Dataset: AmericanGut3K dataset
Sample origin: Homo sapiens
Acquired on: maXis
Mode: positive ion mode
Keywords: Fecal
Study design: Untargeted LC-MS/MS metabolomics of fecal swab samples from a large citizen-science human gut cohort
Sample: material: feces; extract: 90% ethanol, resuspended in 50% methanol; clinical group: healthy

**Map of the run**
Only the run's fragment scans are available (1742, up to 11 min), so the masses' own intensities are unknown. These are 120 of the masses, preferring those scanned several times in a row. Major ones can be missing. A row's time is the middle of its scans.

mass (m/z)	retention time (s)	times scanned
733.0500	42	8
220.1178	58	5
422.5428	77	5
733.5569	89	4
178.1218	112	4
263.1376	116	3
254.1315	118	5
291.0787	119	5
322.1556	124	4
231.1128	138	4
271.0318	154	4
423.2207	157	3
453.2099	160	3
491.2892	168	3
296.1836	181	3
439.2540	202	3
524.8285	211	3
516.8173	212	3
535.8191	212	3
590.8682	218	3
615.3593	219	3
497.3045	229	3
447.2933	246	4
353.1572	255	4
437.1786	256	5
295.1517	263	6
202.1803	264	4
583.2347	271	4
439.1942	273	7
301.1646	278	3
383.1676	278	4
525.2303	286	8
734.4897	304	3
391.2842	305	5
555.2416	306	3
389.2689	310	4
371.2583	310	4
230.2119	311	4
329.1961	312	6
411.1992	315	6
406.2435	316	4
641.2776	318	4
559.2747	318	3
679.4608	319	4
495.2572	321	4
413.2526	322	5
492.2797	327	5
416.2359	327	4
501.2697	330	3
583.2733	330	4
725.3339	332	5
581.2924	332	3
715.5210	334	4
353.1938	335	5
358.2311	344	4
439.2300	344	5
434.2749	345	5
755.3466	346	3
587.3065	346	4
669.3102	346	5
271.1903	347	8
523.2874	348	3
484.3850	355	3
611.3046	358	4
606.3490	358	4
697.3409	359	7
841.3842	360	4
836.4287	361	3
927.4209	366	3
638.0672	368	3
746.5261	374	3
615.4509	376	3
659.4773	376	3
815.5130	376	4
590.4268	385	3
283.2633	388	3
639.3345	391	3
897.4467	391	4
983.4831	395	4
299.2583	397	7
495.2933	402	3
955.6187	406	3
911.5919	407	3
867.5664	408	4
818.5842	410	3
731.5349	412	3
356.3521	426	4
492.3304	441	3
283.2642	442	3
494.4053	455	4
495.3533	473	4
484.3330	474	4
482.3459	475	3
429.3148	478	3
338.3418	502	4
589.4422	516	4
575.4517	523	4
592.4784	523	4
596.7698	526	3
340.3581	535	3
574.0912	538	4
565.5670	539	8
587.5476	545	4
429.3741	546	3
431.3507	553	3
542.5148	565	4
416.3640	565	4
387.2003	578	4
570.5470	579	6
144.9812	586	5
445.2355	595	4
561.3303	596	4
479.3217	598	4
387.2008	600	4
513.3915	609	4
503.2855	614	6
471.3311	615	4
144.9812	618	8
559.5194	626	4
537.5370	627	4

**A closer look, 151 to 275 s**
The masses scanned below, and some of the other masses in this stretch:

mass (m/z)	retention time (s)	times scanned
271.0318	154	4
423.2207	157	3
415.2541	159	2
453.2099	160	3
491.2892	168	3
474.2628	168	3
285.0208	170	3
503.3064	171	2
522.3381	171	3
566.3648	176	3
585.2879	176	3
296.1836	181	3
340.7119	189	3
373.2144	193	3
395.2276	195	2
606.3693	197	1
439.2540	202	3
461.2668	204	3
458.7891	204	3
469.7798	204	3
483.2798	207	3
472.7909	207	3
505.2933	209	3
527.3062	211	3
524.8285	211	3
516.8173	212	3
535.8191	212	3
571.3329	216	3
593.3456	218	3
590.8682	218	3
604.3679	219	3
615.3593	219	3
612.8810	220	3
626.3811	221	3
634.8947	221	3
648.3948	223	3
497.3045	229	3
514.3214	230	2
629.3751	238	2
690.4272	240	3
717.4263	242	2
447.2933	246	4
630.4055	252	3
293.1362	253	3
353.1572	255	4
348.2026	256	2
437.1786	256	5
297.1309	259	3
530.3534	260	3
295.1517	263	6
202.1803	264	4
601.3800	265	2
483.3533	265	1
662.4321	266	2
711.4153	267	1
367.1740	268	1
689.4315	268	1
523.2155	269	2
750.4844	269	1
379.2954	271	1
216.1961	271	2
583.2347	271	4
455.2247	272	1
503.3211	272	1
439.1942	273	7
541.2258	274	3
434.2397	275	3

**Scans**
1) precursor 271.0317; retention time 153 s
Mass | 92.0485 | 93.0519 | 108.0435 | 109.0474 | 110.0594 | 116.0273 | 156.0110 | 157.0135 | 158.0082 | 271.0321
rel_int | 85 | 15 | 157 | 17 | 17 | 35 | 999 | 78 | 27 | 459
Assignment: sulfamethizole, C9H10N4O2S2, [M+H]+, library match (level 2). SMILES Cc1nnc(NS(=O)(=O)c2ccc(N)cc2)s1. Compound class: Benzenoids > Benzene and substituted derivatives.
Peaks: m/z 92.0485 C6H6N+ | m/z 108.0435 C6H6NO+ | m/z 116.0273 C3H6N3S+ | m/z 156.0110 C6H6NO2S+ | m/z 158.0082 C6H8NS2+ | m/z 271.0321 C9H11N4O2S2+ (precursor)

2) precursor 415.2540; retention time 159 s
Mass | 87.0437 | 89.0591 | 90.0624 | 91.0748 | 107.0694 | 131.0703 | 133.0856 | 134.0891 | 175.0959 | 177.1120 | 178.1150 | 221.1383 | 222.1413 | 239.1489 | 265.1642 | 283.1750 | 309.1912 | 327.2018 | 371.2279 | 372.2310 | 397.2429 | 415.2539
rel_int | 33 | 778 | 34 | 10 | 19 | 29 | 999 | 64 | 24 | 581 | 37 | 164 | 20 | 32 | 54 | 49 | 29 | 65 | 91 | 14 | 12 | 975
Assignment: Putatively Nonaethylene glycol (C18H38O10, [M+H]+): C(COCCOCCO)OCCOCCOCCOCCOCCOCCO.
Peaks: m/z 87.0437 C4H7O2+ | m/z 89.0591 C4H9O2+ | m/z 91.0748 C4H11O2+ | m/z 107.0694 C4H11O3+ | m/z 131.0703 C6H11O3+ | m/z 175.0959 C8H15O4+ | m/z 221.1383 C10H21O5+ | m/z 239.1489 C10H23O6+ | m/z 265.1642 C12H25O6+ | m/z 283.1750 C12H27O7+ | m/z 309.1912 C14H29O7+ | m/z 327.2018 C14H31O8+ (loss of C4H8O2) | m/z 371.2279 C16H35O9+ (loss of C2H4O) | m/z 397.2429 C18H37O9+ (loss of H2O) | m/z 415.2539 C18H39O10+ (precursor)

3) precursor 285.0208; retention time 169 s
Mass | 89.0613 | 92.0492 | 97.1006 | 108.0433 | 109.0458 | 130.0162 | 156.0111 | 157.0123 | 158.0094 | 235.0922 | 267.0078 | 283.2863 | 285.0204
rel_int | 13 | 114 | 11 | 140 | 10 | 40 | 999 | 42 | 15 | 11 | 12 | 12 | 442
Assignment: Sulfachloropyridazine, Nc1ccc(S(=O)(=O)Nc2ccc(Cl)nn2)cc1; C10H9ClN4O2S, [M+H]+. No standard was run. Likely class: Benzene and substituted derivatives.
Candidates for C10H9ClN4O2S [M+H]+, with the chance of each: Sulfachloropyridazine, Nc1ccc(S(=O)(=O)Nc2ccc(Cl)nn2)cc1, p=91% | Sulfaclozine, Nc1ccc(S(=O)(=O)Nc2cncc(Cl)n2)cc1, p=4% | none of these, p=5%
Peaks: m/z 92.0492 C6H6N+ | m/z 108.0433 C6H6NO+ | m/z 130.0162 C4H5ClN3+ | m/z 156.0111 C6H6NO2S+ | m/z 285.0204 C10H10ClN4O2S+ (precursor)

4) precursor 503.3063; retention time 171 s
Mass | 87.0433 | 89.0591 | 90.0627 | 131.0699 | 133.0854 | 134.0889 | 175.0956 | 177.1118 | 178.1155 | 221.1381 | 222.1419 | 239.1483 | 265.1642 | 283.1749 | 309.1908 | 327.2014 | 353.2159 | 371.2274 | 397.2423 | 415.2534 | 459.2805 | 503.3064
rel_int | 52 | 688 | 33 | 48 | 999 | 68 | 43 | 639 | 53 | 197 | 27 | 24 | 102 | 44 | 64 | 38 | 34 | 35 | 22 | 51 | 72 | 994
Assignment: Neutral formula C22H46O12 ([M+H]+); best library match undecaethylene glycol, SMILES OCCOCCOCCOCCOCCOCCOCCOCCOCCOCCOCCO. Compound class: Organic oxygen compounds / Organooxygen compounds.
Peaks: m/z 87.0433 C4H7O2+ | m/z 89.0591 C4H9O2+ | m/z 131.0699 C6H11O3+ | m/z 175.0956 C8H15O4+ | m/z 221.1381 C10H21O5+ | m/z 239.1483 C10H23O6+ | m/z 265.1642 C12H25O6+ | m/z 283.1749 C12H27O7+ | m/z 327.2014 C14H31O8+ | m/z 459.2805 C20H43O11+ (loss of C2H4O) | m/z 503.3064 C22H47O12+ (precursor)

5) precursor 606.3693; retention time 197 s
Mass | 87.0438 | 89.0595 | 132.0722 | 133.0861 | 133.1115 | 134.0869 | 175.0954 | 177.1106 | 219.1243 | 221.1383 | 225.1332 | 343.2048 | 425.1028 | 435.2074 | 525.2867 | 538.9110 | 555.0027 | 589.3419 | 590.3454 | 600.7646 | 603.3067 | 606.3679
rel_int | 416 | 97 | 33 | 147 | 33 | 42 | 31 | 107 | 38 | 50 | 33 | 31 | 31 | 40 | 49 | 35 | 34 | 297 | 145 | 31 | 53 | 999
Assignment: C26H56NO14+; most likely C26H52O14 as [M+NH4]+. No structure assigned.
Candidates for C26H52O14 [M+NH4]+, with the chance of each: CC(=O)OCCOCCOCCOCCOCCOCCOCCOCCOCCOCCOCCOCCO (in silico), p=18% | COC(=O)CCOCCOCCOCCOCCOCCOCCOCCOCCOCCOCCOCCO, p=4% | none of these, p=78%
Peaks: m/z 87.0438 C4H7O2+ | m/z 89.0595 C4H9O2+ | m/z 175.0954 C8H15O4+ | m/z 221.1383 C10H21O5+ | m/z 225.1332 C9H21O6+ | m/z 435.2074 C16H35O13+ | m/z 525.2867 C24H45O12+ | m/z 589.3419 C26H53O14+ (loss of NH3) | m/z 606.3679 C26H56NO14+ (precursor)

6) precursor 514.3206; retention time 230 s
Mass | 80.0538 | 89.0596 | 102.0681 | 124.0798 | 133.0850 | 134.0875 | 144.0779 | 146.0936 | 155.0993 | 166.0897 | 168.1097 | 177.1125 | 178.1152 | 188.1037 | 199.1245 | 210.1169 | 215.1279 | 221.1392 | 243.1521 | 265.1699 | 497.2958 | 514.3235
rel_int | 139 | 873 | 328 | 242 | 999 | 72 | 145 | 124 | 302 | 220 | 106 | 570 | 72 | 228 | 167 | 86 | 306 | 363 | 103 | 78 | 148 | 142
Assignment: C23H48NO11+; most likely C23H44O11 as [M+NH4]+. No structure assigned.
Candidates for C23H44O11 [M+NH4]+, with the chance of each: O=C(O)CCCCCCCC(=O)OCCOCCOCCOCCOCCOCCOCCO (in silico), p=18% | none of these, p=82%
Peaks: m/z 89.0596 C4H9O2+ | m/z 215.1279 C11H19O4+ | m/z 221.1392 C10H21O5+ | m/z 497.2958 C23H45O11+ (loss of NH3) | m/z 514.3235 C23H48NO11+ (precursor)

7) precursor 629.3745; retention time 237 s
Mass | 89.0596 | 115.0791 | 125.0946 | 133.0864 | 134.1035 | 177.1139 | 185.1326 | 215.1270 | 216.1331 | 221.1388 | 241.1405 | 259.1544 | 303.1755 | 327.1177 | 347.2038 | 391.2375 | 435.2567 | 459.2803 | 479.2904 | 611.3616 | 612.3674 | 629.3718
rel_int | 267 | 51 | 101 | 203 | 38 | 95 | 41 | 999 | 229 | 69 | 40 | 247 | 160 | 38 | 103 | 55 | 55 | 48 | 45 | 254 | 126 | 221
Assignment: C29H57O14+; most likely C29H56O14 as [M+H]+. No structure assigned.
Candidates for C29H56O14 [M+H]+, with the chance of each: O=C(O)CCCCCCCC(=O)OCCOCCOCCOCCOCCOCCOCCOCCOCCOCCO (in silico), p=20% | none of these, p=80%
Peaks: m/z 89.0596 C4H9O2+ | m/z 185.1326 C14H17+ | m/z 215.1270 C11H19O4+ | m/z 221.1388 C10H21O5+ | m/z 259.1544 C13H23O5+ | m/z 303.1755 C22H23O+ | m/z 347.2038 C17H31O7+ | m/z 435.2567 C21H39O9+ | m/z 459.2803 C20H43O11+ | m/z 611.3616 C29H55O13+ (loss of H2O) | m/z 629.3718 C29H57O14+ (precursor)

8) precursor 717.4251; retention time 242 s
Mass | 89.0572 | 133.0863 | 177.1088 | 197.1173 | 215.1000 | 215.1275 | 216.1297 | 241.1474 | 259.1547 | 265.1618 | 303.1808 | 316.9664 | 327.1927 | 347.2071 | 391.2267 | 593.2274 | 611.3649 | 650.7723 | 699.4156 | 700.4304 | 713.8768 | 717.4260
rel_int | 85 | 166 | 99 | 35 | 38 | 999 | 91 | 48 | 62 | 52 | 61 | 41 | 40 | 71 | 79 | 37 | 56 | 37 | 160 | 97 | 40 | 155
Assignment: C33H65O16+; most likely C33H64O16 as [M+H]+. No structure assigned.
Candidates for C33H64O16 [M+H]+, with the chance of each: O=C(O)CCCCCCCC(=O)OCCOCCOCCOCCOCCOCCOCCOCCOCCOCCOCCOCCO (in silico), p=21% | none of these, p=79%
Peaks: m/z 215.1275 C11H19O4+ | m/z 259.1547 C13H23O5+ | m/z 303.1808 C15H27O6+ | m/z 327.1927 C21H27O3+ | m/z 347.2071 C17H31O7+ | m/z 391.2267 C26H31O3+ | m/z 611.3649 C29H55O13+ | m/z 699.4156 C33H63O15+ (loss of H2O) | m/z 717.4260 C33H65O16+ (precursor)

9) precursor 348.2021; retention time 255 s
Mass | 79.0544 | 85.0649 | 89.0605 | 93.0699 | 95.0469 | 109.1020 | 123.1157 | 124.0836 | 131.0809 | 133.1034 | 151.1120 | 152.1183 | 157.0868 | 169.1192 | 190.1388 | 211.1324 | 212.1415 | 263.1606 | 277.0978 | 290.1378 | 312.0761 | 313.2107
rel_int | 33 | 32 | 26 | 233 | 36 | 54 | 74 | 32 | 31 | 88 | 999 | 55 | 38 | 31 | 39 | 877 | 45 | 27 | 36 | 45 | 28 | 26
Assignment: C16H30NO7+; most likely C16H26O7 as [M+NH4]+. No structure assigned.
Peaks: m/z 93.0699 C7H9+ | m/z 123.1157 C9H15+ | m/z 151.1120 C10H15O+ | m/z 211.1324 C12H19O3+

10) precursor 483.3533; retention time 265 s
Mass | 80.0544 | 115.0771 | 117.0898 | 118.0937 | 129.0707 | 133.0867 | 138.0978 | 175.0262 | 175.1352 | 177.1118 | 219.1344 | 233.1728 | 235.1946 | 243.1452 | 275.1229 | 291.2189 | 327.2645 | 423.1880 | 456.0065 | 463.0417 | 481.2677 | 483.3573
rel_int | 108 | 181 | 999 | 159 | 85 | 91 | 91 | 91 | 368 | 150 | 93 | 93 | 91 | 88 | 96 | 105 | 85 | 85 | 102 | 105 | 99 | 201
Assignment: [M+H]+ of C24H50O9, probably PPG (8), CC(O)COC(C)COC(C)COC(C)COC(C)COC(C)COC(C)COC(C)CO. Likely class: Organooxygen compounds.
Candidates for C24H50O9 [M+H]+, with the chance of each: PPG (8), CC(O)COC(C)COC(C)COC(C)COC(C)COC(C)COC(C)COC(C)CO, p=83% | CC(O)COC(C)COC(C)COC(C)COCC(C)OCC(C)OCC(C)OCC(C)O, p=5% | none of these, p=12%
Peaks: m/z 117.0898 C6H13O2+ | m/z 233.1728 C12H25O4+ | m/z 483.3573 C24H51O9+ (precursor)

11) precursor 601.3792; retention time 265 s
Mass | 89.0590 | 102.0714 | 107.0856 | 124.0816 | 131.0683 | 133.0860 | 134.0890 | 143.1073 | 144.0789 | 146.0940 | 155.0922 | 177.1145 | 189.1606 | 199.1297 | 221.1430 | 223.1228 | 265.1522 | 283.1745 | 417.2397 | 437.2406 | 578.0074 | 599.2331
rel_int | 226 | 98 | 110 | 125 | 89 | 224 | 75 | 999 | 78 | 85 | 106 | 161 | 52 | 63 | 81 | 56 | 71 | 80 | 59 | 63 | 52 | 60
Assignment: Ion formula probably C28H57O13+. A better scan would help confirm this.
Peaks: m/z 89.0590 C4H9O2+ | m/z 107.0856 C8H11+ | m/z 143.1073 C8H15O2+ | m/z 283.1745 C12H27O7+

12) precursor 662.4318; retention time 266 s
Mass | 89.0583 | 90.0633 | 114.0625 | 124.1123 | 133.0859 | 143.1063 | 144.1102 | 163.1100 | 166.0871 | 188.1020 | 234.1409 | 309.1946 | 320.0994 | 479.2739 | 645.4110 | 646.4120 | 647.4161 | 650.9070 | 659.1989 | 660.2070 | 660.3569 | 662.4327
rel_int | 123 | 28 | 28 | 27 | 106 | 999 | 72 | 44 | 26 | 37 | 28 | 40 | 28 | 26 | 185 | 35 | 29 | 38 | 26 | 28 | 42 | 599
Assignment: C30H64NO14+; most likely C30H60O14 as [M+NH4]+. No structure assigned. A better scan would help confirm this.
Candidates for C30H60O14 [M+NH4]+, with the chance of each: CCCCCC(=O)OCCOCCOCCOCCOCCOCCOCCOCCOCCOCCOCCOCCO, p=36% | CCC(C)(C)C(=O)OCCOCCOCCOCCOCCOCCOCCOCCOCCOCCOCCOCCO (in silico), p=5% | none of these, p=59%
Peaks: m/z 143.1063 C8H15O2+ | m/z 662.4327 C30H64NO14+ (precursor)

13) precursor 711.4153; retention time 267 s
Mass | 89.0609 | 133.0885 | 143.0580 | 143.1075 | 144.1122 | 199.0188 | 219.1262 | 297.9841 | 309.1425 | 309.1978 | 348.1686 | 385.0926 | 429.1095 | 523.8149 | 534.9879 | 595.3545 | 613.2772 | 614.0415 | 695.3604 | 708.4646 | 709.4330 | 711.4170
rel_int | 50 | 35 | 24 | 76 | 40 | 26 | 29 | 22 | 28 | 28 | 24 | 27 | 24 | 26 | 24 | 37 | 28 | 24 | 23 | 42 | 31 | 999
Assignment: Ion formula probably C32H64NaO15+. This ion alone may not settle the call.

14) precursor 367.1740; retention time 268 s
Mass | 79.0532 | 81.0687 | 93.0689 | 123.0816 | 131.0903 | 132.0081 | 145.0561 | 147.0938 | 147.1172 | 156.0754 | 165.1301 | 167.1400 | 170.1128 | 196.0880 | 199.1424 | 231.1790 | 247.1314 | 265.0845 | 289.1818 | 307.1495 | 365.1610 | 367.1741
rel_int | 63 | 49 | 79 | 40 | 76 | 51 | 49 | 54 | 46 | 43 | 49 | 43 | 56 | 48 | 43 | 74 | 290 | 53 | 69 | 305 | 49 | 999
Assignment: Ion formula probably C17H28NaO7+. A better scan would help confirm this.
Peaks: m/z 79.0532 C6H7+ | m/z 81.0687 C6H9+ | m/z 93.0689 C7H9+ | m/z 147.1172 C11H15+ | m/z 167.1400 C9H20NaO+ | m/z 196.0880 C14H12O+• | m/z 307.1495 C15H24NaO5+ (loss of C2H4O2) | m/z 367.1741 C17H28NaO7+ (precursor)

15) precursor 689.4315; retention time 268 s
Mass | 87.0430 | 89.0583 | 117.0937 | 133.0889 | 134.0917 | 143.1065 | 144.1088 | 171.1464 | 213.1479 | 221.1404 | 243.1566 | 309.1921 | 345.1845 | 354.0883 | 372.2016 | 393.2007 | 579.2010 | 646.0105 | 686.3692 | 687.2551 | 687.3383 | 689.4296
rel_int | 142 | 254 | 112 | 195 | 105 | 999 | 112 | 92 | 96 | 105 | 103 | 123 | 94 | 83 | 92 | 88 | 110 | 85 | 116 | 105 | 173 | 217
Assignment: Ion formula probably C32H65O15+. This ion alone may not settle the call.

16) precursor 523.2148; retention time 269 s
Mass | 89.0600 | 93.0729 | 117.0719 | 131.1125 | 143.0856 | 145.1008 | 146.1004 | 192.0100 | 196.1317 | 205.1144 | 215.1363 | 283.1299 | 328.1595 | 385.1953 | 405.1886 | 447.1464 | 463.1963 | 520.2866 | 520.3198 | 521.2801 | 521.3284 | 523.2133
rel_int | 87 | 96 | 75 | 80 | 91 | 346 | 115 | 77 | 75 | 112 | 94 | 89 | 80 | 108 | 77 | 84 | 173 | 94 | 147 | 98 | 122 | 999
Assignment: Ion formula probably C24H36NaO11+. A better scan would help confirm this.

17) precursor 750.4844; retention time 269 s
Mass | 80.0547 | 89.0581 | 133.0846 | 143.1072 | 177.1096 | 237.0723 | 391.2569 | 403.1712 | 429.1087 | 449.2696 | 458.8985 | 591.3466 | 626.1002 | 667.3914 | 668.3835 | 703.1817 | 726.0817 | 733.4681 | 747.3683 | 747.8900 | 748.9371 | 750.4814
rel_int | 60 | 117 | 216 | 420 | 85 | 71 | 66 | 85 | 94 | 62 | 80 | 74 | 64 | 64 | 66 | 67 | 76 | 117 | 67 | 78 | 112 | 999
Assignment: Ion formula probably C34H72NO16+. A better scan would help confirm this.

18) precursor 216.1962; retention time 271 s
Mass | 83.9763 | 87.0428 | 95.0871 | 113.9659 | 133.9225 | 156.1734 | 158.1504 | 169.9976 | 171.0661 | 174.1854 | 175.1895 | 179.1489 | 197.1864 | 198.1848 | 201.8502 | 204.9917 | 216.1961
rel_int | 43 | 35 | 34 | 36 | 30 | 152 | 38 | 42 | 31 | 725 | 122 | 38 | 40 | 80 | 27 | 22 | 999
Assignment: C12H26NO2+; most likely C12H25NO2 as [M+H]+. No structure assigned. A better scan would help confirm this.
Candidates for C12H25NO2 [M+H]+, with the chance of each: CC(=O)NCCCCCCCCCCO (in silico), p=13% | CCCCCCCCN(CCO)C(C)=O (in silico), p=4% | none of these, p=83%
Peaks: m/z 87.0428 C4H7O2+ | m/z 156.1734 C10H22N+ (loss of C2H4O2) | m/z 174.1854 C10H24NO+ (loss of C2H2O) | m/z 198.1848 C12H24NO+ (loss of H2O) | m/z 216.1961 C12H26NO2+ (precursor)

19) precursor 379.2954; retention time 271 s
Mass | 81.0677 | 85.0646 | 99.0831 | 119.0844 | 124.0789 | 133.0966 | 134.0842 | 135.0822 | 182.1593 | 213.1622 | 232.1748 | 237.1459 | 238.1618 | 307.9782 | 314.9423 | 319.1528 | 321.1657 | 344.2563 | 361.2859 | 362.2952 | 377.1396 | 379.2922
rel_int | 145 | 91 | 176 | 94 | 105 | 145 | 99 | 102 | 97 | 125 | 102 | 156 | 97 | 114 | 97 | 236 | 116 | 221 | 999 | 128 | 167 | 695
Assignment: Ion formula probably C22H39N2O3+.

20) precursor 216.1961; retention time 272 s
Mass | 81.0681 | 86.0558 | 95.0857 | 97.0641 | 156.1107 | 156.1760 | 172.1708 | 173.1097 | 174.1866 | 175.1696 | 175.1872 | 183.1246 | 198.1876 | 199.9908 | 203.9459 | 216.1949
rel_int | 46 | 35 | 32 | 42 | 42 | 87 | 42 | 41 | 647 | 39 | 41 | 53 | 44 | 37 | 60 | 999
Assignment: Composition C12H26NO2+; not identified further. A better scan would help confirm this.

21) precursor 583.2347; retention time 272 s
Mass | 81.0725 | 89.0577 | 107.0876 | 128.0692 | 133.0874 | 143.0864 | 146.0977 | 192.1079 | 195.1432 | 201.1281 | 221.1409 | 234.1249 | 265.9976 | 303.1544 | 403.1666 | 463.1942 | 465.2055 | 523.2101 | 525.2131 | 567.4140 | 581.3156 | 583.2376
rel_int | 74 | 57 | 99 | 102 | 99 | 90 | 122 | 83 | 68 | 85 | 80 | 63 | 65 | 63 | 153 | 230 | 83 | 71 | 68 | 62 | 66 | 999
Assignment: Ion formula probably C28H39O13+. A better scan would help confirm this.

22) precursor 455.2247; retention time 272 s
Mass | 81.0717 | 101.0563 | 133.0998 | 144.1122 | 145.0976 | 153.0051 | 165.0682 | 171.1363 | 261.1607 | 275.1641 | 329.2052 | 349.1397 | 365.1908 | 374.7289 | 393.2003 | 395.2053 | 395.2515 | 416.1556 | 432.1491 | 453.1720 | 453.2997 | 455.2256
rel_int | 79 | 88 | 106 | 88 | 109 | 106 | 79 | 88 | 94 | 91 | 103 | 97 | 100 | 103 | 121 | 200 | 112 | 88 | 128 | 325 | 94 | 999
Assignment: Ion formula probably C21H36NaO9+.

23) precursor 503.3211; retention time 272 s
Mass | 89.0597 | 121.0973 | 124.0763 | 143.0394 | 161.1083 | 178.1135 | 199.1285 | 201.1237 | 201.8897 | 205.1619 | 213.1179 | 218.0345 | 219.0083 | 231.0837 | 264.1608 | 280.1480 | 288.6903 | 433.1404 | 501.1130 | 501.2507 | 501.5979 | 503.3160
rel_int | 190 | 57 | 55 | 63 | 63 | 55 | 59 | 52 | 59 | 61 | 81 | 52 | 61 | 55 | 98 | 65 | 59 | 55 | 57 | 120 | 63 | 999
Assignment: Small ions: 124.0763 C7H10NO+, 89.0597 C4H9O2+. Possible markers: 89.0597 (polyethylene glycol unit).

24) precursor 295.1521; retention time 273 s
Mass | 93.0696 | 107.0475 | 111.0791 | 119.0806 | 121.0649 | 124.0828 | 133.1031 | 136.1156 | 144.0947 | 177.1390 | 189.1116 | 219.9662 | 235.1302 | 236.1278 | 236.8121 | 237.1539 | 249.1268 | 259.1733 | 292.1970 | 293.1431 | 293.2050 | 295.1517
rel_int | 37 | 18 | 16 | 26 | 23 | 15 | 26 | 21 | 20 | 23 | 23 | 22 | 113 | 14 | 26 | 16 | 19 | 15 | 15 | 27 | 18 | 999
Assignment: Ion formula probably C14H24NaO5+. A better scan would help confirm this.

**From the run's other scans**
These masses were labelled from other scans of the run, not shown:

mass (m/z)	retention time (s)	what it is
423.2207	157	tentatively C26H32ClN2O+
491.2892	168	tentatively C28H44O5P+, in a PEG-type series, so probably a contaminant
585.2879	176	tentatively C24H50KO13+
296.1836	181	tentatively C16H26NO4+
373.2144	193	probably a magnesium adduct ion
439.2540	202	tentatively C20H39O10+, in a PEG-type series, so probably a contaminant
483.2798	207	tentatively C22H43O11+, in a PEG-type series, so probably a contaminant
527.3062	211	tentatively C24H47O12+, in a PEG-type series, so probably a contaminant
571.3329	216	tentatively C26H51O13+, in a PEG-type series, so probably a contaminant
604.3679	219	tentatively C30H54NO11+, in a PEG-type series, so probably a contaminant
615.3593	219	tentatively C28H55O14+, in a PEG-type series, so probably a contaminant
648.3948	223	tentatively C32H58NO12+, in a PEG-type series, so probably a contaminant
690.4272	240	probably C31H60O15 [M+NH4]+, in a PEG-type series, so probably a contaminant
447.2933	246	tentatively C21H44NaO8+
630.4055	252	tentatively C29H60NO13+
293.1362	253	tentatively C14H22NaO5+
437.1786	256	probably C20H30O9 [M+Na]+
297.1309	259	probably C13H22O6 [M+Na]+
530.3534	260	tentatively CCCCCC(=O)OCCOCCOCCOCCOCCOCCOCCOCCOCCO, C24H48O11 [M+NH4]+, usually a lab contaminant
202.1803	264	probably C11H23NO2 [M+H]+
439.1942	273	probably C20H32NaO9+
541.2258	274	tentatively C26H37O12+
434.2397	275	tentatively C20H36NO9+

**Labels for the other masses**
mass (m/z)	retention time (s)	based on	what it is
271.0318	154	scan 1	putatively sulfamethizole, C9H10N4O2S2 [M+H]+, often an added standard
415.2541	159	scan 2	putatively Nonaethylene glycol, C18H38O10 [M+H]+, usually a lab contaminant
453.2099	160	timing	probably [M+K]+ of the molecule that gives 415.2541 (putatively Nonaethylene glycol), usually a lab contaminant
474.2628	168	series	likely an ethoxylated polymer, in a series 44.026 Da apart in neutral mass
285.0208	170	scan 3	Sulfachloropyridazine, C10H9ClN4O2S [M+H]+, often an added standard
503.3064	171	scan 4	putatively undecaethylene glycol, C22H46O12 [M+H]+, usually a lab contaminant
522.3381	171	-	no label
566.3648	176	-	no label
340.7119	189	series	likely an ethoxylated polymer, in a series 44.026 Da apart in neutral mass
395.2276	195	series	likely an ethoxylated polymer, in a series 44.026 Da apart in neutral mass
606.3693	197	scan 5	probably C26H52O14 [M+NH4]+
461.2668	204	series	likely an ethoxylated polymer, in a series 44.026 Da apart in neutral mass
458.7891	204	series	likely an ethoxylated polymer, in a series 44.026 Da apart in neutral mass
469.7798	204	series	likely an ethoxylated polymer, in a series 44.026 Da apart in neutral mass
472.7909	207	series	likely an ethoxylated polymer, in a series 44.026 Da apart in neutral mass
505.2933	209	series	likely an ethoxylated polymer, in a series 44.026 Da apart in neutral mass
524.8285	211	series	likely an ethoxylated polymer, in a series 44.026 Da apart in neutral mass
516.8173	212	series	likely an ethoxylated polymer, in a series 44.026 Da apart in neutral mass
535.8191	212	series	likely an ethoxylated polymer, in a series 44.026 Da apart in neutral mass
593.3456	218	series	likely an ethoxylated polymer, in a series 44.026 Da apart in neutral mass
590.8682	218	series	likely an ethoxylated polymer, in a series 44.026 Da apart in neutral mass
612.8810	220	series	likely an ethoxylated polymer, in a series 44.026 Da apart in neutral mass
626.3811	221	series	likely an ethoxylated polymer, in a series 44.026 Da apart in neutral mass
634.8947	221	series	likely an ethoxylated polymer, in a series 44.026 Da apart in neutral mass
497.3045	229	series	likely an ethoxylated polymer, in a series 44.026 Da apart in neutral mass
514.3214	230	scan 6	probably C23H44O11 [M+NH4]+
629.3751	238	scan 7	probably C29H56O14 [M+H]+, in a PEG-type series, so probably a contaminant
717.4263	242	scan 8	probably C33H64O16 [M+H]+, in a PEG-type series, so probably a contaminant
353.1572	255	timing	probably [M+Na]+ of the molecule that gives 348.2026 (C16H26O7)
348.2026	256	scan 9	probably C16H26O7 [M+NH4]+
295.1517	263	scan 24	tentatively C14H24NaO5+
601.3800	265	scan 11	tentatively C28H57O13+, in a PEG-type series, so probably a contaminant
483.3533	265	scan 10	likely PPG (8), C24H50O9 [M+H]+, usually a lab contaminant
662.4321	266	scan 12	probably C30H60O14 [M+NH4]+
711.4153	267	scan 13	tentatively C32H64NaO15+
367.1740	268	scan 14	tentatively C17H28NaO7+
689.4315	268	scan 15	tentatively C32H65O15+
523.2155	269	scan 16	tentatively C24H36NaO11+
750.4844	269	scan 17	tentatively C34H72NO16+
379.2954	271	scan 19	tentatively C22H39N2O3+
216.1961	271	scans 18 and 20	probably C12H25NO2 [M+H]+
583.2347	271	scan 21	tentatively C28H39O13+
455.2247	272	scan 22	tentatively C21H36NaO9+
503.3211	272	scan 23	no label

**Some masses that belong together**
- At 159 s, 2 masses probably come from one molecule, putatively Nonaethylene glycol (C18H38O10), usually a lab contaminant: 415.2541 [M+H]+ and 453.2099 [M+K]+.
- At 256 s, 2 masses probably come from one molecule, C16H26O7: 348.2026 [M+NH4]+ and 353.1572 [M+Na]+.